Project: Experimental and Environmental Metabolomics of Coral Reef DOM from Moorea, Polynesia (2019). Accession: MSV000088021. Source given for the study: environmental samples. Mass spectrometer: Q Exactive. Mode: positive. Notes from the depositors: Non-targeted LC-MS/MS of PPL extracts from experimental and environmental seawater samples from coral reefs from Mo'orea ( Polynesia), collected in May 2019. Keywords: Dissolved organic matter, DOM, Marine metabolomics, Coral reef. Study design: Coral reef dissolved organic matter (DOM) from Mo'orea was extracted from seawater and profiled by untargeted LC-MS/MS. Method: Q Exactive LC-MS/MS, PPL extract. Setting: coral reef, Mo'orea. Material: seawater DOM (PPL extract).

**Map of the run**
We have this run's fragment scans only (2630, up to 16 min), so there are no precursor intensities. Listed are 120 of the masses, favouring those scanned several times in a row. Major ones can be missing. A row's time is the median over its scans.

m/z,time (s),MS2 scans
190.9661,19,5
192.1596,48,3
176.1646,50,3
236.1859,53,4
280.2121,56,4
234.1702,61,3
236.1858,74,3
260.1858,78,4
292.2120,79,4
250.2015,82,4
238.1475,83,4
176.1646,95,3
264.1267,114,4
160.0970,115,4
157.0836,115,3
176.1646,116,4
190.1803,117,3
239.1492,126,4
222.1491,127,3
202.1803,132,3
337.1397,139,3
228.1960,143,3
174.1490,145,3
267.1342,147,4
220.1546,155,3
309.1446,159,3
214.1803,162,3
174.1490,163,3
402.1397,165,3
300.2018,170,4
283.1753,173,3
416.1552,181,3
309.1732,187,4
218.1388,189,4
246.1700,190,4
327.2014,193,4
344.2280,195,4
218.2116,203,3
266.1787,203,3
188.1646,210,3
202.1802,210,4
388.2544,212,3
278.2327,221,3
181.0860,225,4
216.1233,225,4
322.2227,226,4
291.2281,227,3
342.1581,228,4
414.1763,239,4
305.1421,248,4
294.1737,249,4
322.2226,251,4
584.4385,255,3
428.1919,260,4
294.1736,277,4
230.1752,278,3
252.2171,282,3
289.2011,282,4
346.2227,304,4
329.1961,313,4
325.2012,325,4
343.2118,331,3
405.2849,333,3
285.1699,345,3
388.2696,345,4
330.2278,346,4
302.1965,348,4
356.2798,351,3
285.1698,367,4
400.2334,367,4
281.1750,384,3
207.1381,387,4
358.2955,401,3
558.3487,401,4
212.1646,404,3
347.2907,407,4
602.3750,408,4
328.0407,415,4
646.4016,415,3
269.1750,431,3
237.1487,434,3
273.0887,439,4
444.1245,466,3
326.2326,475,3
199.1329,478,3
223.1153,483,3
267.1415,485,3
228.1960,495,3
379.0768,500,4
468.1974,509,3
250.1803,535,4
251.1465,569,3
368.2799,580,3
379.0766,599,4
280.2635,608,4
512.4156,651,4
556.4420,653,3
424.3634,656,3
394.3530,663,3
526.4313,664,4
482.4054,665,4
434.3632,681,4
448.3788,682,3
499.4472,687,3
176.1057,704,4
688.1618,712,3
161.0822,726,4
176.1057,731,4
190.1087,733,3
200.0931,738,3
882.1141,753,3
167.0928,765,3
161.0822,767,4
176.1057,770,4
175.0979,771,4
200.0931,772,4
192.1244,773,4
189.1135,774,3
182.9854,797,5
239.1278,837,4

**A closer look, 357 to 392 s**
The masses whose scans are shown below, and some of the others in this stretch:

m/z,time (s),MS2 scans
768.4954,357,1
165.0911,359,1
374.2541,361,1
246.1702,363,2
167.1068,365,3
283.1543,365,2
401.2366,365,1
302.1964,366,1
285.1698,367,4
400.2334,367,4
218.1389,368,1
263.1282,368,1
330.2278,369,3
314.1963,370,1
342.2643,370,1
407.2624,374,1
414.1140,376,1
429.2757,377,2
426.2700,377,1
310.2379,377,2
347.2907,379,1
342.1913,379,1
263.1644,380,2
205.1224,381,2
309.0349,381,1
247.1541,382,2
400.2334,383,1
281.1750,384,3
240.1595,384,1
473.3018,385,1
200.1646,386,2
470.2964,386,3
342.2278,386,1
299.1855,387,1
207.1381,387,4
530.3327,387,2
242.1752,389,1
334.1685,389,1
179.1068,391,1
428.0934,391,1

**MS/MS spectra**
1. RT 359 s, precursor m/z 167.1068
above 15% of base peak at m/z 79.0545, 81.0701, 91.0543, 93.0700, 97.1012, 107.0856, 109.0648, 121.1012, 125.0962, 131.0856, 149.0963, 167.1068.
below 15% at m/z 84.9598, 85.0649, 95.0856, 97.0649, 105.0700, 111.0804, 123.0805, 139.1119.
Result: The ion is C10H15O2+. Estimated probability 1.00.

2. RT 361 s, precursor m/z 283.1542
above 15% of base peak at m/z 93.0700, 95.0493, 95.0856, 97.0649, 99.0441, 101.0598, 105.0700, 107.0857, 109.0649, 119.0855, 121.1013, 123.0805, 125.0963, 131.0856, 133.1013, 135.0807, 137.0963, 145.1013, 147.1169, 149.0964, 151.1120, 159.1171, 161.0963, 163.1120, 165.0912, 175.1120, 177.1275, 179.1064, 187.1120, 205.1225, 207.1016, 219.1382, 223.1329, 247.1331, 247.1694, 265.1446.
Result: C15H23O5+; most likely C15H22O5 as [M+H]+. No structure assigned. Estimated probability 0.75.
Possible structures for C15H22O5 [M+H]+ (probability):
  0.23 artemisinin, CC1CCC2C(C)C(=O)OC3OC4(C)CCC1C32OO4
  0.07 CCC1C(=O)OC2OC3(C)CCC4CCCC1C42OO3
  0.06 CC1COC2OC3(C)CCC4C(C)C(=O)CC1C24OO3
  0.06 CC1CCC2CC(=O)OC3(C)OC4(C)CCC1C23OO4
  0.05 CC12CC3OC4CCC(=O)OC4CC3OC1CCCO2
  0.53 not listed

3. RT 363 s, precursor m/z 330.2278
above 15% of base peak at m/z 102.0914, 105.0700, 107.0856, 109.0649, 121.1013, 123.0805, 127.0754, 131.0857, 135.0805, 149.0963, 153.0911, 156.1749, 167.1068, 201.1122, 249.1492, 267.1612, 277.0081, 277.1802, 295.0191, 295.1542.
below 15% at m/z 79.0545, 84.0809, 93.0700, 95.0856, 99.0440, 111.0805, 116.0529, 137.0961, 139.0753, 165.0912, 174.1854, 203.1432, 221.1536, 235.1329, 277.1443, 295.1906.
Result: The ion is C17H32NO5+. Estimated probability 0.96.

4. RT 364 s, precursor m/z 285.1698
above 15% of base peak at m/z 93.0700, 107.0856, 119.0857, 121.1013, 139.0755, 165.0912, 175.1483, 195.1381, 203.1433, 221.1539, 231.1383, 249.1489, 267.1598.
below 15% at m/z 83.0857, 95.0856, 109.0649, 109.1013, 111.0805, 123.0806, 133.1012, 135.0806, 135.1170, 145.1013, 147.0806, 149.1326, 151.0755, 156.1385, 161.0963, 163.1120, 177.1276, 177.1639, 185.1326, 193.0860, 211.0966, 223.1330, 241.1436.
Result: The ion is C15H25O5+. Estimated probability 1.00.

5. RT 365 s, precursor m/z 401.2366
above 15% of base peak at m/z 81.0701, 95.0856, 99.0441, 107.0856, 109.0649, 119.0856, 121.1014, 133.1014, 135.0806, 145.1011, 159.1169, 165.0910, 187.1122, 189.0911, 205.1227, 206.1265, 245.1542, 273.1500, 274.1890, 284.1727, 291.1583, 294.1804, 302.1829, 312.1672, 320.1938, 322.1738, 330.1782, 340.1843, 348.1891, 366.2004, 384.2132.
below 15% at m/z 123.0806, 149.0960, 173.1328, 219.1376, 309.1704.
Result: Losses from the precursor: H2O + NH3 to 366.2004. Fragments with one fitting formula: 159.1169 C12H15+, 145.1011 C11H13+, 119.0856 C9H11+, 107.0856 C8H11+, 99.0441 C5H7O2+.

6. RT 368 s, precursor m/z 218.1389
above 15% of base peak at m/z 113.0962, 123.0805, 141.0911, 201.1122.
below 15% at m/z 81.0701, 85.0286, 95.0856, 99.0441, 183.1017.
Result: The ion is C10H20NO4+. Estimated probability 1.00.

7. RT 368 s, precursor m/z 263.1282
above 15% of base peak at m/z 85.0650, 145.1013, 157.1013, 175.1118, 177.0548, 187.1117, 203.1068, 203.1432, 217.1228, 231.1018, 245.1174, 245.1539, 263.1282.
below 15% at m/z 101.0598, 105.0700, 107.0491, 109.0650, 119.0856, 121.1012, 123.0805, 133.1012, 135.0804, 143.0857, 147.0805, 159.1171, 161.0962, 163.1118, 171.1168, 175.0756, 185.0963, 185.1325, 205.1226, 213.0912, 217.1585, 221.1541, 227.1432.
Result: The ion is C15H19O4+. Estimated probability 1.00.

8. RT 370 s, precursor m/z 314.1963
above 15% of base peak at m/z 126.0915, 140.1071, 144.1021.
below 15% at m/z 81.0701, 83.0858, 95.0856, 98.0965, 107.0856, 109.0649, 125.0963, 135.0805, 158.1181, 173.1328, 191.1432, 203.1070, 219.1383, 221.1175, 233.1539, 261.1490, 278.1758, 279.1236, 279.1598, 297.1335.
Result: The ion is C16H28NO5+. Estimated probability 0.97.

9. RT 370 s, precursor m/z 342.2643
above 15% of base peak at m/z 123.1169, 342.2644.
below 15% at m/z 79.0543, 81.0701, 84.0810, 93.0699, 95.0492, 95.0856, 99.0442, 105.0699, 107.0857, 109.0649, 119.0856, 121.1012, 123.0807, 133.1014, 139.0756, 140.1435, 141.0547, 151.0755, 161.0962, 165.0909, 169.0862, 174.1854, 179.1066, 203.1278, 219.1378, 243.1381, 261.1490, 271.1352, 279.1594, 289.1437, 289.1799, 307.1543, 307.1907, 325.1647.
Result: The ion is C19H36NO4+. Estimated probability 1.00. Class: Fatty Acyls.

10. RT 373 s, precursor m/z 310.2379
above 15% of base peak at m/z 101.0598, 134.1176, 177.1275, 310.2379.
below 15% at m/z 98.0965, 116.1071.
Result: C18H32NO3+; most likely C18H31NO3 as [M+H]+. No structure assigned. Estimated probability 0.95.

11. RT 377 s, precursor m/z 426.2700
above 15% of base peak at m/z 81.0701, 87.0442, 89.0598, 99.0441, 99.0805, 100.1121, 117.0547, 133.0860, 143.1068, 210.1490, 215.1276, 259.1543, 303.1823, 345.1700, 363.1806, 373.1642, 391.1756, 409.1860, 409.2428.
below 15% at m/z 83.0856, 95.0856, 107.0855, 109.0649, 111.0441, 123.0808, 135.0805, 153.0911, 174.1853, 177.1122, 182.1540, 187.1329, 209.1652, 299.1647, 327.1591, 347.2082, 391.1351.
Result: The ion is C19H40NO9+. Estimated probability 0.97.

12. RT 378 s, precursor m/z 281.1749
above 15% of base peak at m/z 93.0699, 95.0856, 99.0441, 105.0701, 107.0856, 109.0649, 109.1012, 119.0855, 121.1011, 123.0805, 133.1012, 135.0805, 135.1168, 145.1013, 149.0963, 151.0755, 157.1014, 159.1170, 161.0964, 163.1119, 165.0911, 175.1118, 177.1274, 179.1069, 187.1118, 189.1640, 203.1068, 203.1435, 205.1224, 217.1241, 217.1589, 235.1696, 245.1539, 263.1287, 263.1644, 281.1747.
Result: The ion is C16H25O4+. Estimated probability 1.00.

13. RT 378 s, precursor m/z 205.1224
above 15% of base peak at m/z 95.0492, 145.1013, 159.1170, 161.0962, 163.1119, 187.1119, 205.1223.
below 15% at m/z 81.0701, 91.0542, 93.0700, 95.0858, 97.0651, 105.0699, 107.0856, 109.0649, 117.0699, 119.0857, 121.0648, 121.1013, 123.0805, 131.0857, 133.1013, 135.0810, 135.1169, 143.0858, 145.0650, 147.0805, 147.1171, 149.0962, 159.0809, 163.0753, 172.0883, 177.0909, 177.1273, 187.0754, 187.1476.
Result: The ion is C13H17O2+. Estimated probability 1.00.

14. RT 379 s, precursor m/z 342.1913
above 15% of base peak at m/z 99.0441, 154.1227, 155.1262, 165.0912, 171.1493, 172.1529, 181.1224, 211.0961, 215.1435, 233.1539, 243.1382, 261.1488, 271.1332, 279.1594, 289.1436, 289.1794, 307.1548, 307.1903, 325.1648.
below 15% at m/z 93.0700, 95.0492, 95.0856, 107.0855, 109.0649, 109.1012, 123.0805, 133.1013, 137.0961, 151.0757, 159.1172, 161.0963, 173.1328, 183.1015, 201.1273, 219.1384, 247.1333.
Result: The ion is C17H28NO6+. Estimated probability 1.00.

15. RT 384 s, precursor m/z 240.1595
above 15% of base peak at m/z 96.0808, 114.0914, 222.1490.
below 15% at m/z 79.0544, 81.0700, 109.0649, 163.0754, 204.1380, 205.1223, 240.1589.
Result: The ion is C13H22NO3+. Estimated probability 1.00.

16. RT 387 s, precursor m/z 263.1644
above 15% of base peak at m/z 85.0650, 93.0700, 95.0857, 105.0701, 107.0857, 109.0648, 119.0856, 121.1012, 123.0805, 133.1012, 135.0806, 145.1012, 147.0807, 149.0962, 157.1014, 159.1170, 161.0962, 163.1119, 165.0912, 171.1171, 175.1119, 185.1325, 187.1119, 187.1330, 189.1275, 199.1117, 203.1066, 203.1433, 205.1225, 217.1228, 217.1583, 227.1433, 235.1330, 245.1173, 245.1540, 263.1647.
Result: The ion is C16H23O3+. Estimated probability 1.00.

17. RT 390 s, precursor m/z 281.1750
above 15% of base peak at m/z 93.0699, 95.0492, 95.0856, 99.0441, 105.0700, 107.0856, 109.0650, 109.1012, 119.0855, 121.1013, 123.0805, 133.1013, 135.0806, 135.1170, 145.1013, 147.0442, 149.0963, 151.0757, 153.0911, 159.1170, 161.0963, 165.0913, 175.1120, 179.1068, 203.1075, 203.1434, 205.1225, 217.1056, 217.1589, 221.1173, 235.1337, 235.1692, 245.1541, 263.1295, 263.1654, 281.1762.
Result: The ion is C16H25O4+. Estimated probability 1.00.

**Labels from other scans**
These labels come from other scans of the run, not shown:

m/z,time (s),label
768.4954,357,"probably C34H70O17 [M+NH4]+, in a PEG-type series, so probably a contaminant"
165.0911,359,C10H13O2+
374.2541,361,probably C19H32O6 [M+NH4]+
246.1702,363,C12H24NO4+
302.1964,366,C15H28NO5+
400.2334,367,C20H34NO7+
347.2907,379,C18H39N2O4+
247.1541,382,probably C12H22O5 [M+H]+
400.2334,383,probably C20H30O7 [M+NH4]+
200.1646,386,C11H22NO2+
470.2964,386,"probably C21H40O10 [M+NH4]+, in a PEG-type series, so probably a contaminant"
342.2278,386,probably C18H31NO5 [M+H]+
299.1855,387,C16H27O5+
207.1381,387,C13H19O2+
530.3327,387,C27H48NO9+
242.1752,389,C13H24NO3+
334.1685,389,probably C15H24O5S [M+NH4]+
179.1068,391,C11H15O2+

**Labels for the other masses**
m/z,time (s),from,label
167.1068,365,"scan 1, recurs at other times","C10H15O2+ (perhaps background, or a peak's tail)"
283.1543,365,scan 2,probably C15H22O5 [M+H]+
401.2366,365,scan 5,not assigned
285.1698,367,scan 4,C15H25O5+
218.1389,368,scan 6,C10H20NO4+
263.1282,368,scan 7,C15H19O4+
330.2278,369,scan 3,C17H32NO5+
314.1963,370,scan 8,C16H28NO5+
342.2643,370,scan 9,C19H36NO4+
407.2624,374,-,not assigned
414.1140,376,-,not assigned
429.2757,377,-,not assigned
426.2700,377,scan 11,"C19H40NO9+, in a PEG-type series, so probably a contaminant"
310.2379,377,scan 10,probably C18H31NO3 [M+H]+
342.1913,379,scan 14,C17H28NO6+
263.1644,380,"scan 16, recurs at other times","C16H23O3+ (perhaps background, or a peak's tail)"
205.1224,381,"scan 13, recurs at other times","C13H17O2+ (perhaps background, or a peak's tail)"
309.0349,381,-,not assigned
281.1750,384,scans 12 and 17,C16H25O4+
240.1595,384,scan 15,C13H22NO3+
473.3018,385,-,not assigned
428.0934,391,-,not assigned